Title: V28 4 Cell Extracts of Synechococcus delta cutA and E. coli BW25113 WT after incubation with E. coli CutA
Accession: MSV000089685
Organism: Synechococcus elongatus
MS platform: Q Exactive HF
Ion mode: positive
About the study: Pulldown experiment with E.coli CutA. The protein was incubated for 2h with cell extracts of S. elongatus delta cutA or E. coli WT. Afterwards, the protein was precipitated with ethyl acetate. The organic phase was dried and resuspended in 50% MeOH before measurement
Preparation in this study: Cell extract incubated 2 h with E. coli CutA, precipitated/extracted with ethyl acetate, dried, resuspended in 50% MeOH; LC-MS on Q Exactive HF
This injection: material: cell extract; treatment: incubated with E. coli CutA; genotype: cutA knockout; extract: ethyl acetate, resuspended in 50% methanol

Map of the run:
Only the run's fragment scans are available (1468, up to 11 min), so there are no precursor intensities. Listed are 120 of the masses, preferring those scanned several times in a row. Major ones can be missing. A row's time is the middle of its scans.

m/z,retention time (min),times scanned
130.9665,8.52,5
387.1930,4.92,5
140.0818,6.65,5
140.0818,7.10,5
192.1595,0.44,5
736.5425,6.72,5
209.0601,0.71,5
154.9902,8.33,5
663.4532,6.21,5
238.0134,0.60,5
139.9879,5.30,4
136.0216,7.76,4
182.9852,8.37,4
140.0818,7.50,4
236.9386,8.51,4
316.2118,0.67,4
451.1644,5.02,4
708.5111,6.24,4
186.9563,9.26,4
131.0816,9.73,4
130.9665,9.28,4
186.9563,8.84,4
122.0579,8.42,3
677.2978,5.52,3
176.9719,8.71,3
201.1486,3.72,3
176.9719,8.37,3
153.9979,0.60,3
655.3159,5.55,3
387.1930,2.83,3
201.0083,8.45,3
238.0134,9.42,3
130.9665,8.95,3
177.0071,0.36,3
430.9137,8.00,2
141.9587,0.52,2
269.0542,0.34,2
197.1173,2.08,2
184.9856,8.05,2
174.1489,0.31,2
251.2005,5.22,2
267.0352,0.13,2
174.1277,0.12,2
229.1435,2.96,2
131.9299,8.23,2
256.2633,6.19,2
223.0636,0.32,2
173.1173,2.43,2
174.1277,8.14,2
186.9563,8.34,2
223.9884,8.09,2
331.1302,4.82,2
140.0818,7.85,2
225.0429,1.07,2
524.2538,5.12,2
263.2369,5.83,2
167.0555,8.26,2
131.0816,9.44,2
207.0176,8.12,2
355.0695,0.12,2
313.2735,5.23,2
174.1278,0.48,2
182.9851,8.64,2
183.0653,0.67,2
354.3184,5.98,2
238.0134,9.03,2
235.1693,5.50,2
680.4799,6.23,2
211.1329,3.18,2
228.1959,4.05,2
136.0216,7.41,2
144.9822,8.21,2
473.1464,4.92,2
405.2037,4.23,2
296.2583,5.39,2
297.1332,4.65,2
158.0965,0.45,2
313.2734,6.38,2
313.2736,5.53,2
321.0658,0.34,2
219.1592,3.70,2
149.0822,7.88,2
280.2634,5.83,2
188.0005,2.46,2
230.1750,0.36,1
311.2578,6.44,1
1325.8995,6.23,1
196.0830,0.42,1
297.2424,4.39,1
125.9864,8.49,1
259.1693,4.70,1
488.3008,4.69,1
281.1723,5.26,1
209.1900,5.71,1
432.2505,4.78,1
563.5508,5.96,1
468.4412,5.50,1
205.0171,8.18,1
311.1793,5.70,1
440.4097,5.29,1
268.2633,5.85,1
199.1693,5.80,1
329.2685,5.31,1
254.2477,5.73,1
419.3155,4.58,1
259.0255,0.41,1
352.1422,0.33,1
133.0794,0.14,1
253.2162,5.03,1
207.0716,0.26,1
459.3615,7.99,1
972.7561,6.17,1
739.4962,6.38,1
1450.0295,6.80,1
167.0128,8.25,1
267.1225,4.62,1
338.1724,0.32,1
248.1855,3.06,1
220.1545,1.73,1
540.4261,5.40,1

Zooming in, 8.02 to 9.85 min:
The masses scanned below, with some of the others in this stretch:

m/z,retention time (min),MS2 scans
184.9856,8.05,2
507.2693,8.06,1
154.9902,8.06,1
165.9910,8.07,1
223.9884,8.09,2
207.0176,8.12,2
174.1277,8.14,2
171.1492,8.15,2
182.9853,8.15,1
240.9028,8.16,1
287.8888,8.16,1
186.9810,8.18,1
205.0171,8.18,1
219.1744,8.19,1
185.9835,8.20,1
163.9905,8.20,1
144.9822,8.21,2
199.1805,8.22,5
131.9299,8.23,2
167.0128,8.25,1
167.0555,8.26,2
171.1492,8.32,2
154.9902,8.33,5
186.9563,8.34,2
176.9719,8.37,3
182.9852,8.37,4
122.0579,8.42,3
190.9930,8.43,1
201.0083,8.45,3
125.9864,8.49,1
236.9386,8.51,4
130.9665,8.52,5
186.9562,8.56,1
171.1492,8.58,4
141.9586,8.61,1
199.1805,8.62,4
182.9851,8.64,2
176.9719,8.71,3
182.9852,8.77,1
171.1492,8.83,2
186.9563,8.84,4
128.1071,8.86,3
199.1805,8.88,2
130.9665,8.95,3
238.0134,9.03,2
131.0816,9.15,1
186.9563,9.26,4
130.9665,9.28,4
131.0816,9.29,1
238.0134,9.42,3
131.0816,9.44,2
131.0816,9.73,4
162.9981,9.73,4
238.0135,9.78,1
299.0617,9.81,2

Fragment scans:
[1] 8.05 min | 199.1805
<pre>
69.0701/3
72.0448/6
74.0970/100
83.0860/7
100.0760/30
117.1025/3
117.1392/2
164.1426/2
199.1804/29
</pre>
C11H23N2O+; most likely C11H22N2O as [M+H]+. No structure assigned. Class: Organic carbonic acids and derivatives.
Candidates for C11H22N2O [M+H]+, with the chance of each: 3-cyclohexyl-1,1-diethylurea, CCN(CC)C(=O)NC1CCCCC1 20% | something else 80%

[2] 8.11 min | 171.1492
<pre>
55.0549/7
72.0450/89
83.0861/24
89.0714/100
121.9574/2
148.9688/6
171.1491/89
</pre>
Peaks explained: 89.0714 C3H9N2O+, 83.0861 C6H11+, 72.0450 C3H6NO+, 55.0549 C4H7+. C9H19N2O+; most likely C9H18N2O as [M+H]+. No structure assigned.
Candidates for C9H18N2O [M+H]+, with the chance of each: 3-Cyclohexyl-1,1-dimethylurea, CN(C)C(=O)NC1CCCCC1 28% | something else 72%

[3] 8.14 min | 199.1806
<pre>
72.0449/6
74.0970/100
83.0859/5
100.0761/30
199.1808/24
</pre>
Fragments: 100.0761 C5H10NO+, 83.0859 C6H11+, 74.0970 C4H12N+, 72.0449 C3H6NO+. C11H23N2O+; most likely C11H22N2O as [M+H]+. No structure assigned. Class: Organic carbonic acids and derivatives.
Candidates for C11H22N2O [M+H]+, with the chance of each: 3-cyclohexyl-1,1-diethylurea, CCN(CC)C(=O)NC1CCCCC1 20% | something else 80%

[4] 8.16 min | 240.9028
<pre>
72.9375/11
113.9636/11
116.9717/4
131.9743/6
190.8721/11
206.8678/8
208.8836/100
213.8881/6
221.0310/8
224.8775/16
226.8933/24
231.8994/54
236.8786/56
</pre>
Reads as inorganic or metal-containing ion.

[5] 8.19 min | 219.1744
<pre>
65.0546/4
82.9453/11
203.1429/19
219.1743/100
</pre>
Composition C15H23O+; not identified further.

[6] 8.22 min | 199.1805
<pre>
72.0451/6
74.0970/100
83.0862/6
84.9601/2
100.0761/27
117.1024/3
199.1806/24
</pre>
Fragment formulas: 100.0761 C5H10NO+, 83.0862 C6H11+, 74.0970 C4H12N+, 72.0451 C3H6NO+. C11H23N2O+; most likely C11H22N2O as [M+H]+. No structure assigned.
Candidates for C11H22N2O [M+H]+, with the chance of each: 3-cyclohexyl-1,1-diethylurea, CCN(CC)C(=O)NC1CCCCC1 20% | something else 80%

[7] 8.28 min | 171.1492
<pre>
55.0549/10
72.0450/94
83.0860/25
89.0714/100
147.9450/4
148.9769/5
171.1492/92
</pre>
Fragment formulas: 89.0714 C3H9N2O+, 83.0860 C6H11+, 72.0450 C3H6NO+. C9H19N2O+; most likely C9H18N2O as [M+H]+. No structure assigned.
Candidates for C9H18N2O [M+H]+, with the chance of each: 3-Cyclohexyl-1,1-dimethylurea, CN(C)C(=O)NC1CCCCC1 28% | something else 72%

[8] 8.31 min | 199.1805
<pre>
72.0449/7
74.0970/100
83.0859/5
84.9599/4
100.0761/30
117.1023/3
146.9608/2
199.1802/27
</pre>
Assigned product ions: 100.0761 C5H10NO+, 74.0970 C4H12N+, 72.0449 C3H6NO+. C11H23N2O+; most likely C11H22N2O as [M+H]+. No structure assigned.
Candidates for C11H22N2O [M+H]+, with the chance of each: 3-cyclohexyl-1,1-diethylurea, CCN(CC)C(=O)NC1CCCCC1 20% | something else 80%

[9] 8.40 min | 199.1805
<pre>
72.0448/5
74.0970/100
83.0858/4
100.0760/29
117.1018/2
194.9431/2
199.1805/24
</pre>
Assigned product ions: 100.0760 C5H10NO+, 74.0970 C4H12N+, 72.0448 C3H6NO+. C11H23N2O+; most likely C11H22N2O as [M+H]+. No structure assigned.
Candidates for C11H22N2O [M+H]+, with the chance of each: 3-cyclohexyl-1,1-diethylurea, CCN(CC)C(=O)NC1CCCCC1 20% | something else 80%

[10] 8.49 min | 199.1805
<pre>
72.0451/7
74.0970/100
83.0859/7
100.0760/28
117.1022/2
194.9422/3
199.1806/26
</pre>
Assigned ions: 100.0760 C5H10NO+, 83.0859 C6H11+, 74.0970 C4H12N+. C11H23N2O+; most likely C11H22N2O as [M+H]+. No structure assigned.
Candidates for C11H22N2O [M+H]+, with the chance of each: 3-cyclohexyl-1,1-diethylurea, CCN(CC)C(=O)NC1CCCCC1 20% | something else 80%

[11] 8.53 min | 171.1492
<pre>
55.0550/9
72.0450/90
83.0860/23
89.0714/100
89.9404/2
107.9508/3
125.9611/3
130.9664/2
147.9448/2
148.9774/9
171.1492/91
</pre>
Assigned product ions: 89.0714 C3H9N2O+, 83.0860 C6H11+, 72.0450 C3H6NO+, 55.0550 C4H7+. C9H19N2O+; most likely C9H18N2O as [M+H]+. No structure assigned.
Candidates for C9H18N2O [M+H]+, with the chance of each: 3-Cyclohexyl-1,1-dimethylurea, CN(C)C(=O)NC1CCCCC1 28% | something else 72%

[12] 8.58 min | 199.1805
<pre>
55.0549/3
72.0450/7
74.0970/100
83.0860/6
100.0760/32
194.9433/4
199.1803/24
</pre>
Fragments: 100.0760 C5H10NO+, 74.0970 C4H12N+. C11H23N2O+; most likely C11H22N2O as [M+H]+. No structure assigned.
Candidates for C11H22N2O [M+H]+, with the chance of each: 3-cyclohexyl-1,1-diethylurea, CCN(CC)C(=O)NC1CCCCC1 20% | something else 80%

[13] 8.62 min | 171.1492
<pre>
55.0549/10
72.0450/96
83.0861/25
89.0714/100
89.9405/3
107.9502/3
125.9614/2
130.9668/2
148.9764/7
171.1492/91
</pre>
Assigned ions: 89.0714 C3H9N2O+, 83.0861 C6H11+, 72.0450 C3H6NO+, 55.0549 C4H7+. C9H19N2O+; most likely C9H18N2O as [M+H]+. No structure assigned.
Candidates for C9H18N2O [M+H]+, with the chance of each: 3-Cyclohexyl-1,1-dimethylurea, CN(C)C(=O)NC1CCCCC1 28% | something else 72%

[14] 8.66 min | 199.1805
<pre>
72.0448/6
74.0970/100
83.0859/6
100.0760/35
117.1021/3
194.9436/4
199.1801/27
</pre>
Assigned ions: 100.0760 C5H10NO+, 74.0970 C4H12N+. C11H23N2O+; most likely C11H22N2O as [M+H]+. No structure assigned.
Candidates for C11H22N2O [M+H]+, with the chance of each: 3-cyclohexyl-1,1-diethylurea, CCN(CC)C(=O)NC1CCCCC1 20% | something else 80%

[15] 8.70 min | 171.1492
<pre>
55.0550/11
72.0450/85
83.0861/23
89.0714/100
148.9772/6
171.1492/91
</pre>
Assigned ions: 89.0714 C3H9N2O+, 83.0861 C6H11+, 72.0450 C3H6NO+, 55.0550 C4H7+. C9H19N2O+; most likely C9H18N2O as [M+H]+. No structure assigned.
Candidates for C9H18N2O [M+H]+, with the chance of each: 3-Cyclohexyl-1,1-dimethylurea, CN(C)C(=O)NC1CCCCC1 28% | something else 72%

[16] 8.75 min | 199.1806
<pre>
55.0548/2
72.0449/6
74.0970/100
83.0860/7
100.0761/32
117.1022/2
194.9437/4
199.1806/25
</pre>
Fragments: 100.0761 C5H10NO+, 74.0970 C4H12N+. C11H23N2O+; most likely C11H22N2O as [M+H]+. No structure assigned.
Candidates for C11H22N2O [M+H]+, with the chance of each: 3-cyclohexyl-1,1-diethylurea, CCN(CC)C(=O)NC1CCCCC1 20% | something else 80%

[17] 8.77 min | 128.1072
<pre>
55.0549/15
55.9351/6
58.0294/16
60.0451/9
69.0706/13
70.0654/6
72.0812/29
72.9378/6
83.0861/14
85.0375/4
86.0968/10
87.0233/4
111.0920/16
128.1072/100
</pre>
Peaks explained: 86.0968 C5H12N+, 83.0861 C6H11+, 72.0812 C4H10N+, 69.0706 C5H9+, 58.0294 C2H4NO+, 55.0549 C4H7+. Composition C7H14NO+; not identified further.

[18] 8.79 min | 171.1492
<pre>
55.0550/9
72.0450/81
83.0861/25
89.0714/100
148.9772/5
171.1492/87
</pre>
Fragments: 89.0714 C3H9N2O+, 72.0450 C3H6NO+. C9H19N2O+; most likely C9H18N2O as [M+H]+. No structure assigned.
Candidates for C9H18N2O [M+H]+, with the chance of each: 3-Cyclohexyl-1,1-dimethylurea, CN(C)C(=O)NC1CCCCC1 28% | something else 72%

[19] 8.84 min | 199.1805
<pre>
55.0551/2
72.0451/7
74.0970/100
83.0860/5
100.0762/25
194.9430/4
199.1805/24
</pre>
Assigned product ions: 100.0762 C5H10NO+, 74.0970 C4H12N+, 72.0451 C3H6NO+. C11H23N2O+; most likely C11H22N2O as [M+H]+. No structure assigned.
Candidates for C11H22N2O [M+H]+, with the chance of each: 3-cyclohexyl-1,1-diethylurea, CCN(CC)C(=O)NC1CCCCC1 20% | something else 80%

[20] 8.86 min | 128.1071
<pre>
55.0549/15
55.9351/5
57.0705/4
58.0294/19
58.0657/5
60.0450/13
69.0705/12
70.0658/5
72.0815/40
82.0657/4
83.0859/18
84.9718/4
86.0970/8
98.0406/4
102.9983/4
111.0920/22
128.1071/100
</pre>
Peaks explained: 83.0859 C6H11+, 72.0815 C4H10N+, 58.0294 C2H4NO+, 55.0549 C4H7+. Composition C7H14NO+; not identified further.

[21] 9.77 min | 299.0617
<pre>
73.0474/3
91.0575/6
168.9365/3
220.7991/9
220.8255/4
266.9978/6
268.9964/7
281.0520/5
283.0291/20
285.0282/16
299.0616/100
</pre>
Reads as metal adduct ion.

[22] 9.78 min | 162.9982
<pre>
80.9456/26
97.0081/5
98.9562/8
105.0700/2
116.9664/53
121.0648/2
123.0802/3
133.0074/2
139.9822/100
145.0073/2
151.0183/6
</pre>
Reads as inorganic or metal-containing ion.

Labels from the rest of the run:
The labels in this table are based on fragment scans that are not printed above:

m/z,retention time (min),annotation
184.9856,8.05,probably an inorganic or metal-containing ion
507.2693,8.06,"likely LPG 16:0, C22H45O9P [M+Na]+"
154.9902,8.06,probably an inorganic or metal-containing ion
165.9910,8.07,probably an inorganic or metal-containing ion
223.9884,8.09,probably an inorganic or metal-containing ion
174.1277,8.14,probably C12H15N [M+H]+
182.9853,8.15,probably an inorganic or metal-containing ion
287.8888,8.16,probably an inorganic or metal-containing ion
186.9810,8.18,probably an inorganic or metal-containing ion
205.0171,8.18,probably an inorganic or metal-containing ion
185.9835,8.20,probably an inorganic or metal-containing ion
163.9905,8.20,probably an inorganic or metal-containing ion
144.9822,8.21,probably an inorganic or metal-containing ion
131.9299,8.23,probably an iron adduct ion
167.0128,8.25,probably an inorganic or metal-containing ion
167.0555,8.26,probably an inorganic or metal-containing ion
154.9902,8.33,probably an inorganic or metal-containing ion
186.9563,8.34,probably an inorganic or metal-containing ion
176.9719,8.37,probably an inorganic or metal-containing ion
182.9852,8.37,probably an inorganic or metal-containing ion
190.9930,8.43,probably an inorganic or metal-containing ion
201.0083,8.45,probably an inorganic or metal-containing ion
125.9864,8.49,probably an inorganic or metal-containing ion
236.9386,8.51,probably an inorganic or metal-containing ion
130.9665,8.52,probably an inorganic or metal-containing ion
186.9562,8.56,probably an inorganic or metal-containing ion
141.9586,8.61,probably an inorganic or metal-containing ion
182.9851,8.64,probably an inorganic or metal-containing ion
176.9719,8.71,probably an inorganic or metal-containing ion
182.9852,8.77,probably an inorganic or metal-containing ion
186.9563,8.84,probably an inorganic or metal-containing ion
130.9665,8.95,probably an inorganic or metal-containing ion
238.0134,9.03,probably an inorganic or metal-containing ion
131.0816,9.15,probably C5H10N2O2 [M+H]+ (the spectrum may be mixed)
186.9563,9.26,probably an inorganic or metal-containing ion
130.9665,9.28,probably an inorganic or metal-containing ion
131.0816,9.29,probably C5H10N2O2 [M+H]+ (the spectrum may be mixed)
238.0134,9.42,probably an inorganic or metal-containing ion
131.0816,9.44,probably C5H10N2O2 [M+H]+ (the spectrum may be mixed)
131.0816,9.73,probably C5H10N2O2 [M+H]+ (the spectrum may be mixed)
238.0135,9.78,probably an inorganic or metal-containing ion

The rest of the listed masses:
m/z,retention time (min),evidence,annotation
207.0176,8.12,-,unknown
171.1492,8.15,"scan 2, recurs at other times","probably C9H18N2O [M+H]+ (perhaps background, or a peak's tail)"
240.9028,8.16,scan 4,probably an inorganic or metal-containing ion
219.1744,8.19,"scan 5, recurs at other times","C15H23O+ (perhaps background, or a peak's tail)"
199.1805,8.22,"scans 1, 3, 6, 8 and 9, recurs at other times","probably C11H22N2O [M+H]+ (perhaps background, or a peak's tail)"
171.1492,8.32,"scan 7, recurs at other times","probably C9H18N2O [M+H]+ (perhaps background, or a peak's tail)"
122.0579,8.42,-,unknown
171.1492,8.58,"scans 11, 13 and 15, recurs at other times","probably C9H18N2O [M+H]+ (perhaps background, or a peak's tail)"
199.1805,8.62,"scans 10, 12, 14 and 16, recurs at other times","probably C11H22N2O [M+H]+ (perhaps background, or a peak's tail)"
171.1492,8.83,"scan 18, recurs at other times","probably C9H18N2O [M+H]+ (perhaps background, or a peak's tail)"
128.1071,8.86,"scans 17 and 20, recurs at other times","C7H14NO+ (perhaps background, or a peak's tail)"
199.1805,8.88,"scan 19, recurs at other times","probably C11H22N2O [M+H]+ (perhaps background, or a peak's tail)"
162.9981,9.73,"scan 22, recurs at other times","probably an inorganic or metal-containing ion (perhaps background, or a peak's tail)"
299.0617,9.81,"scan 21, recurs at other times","probably a metal adduct ion (perhaps background, or a peak's tail)"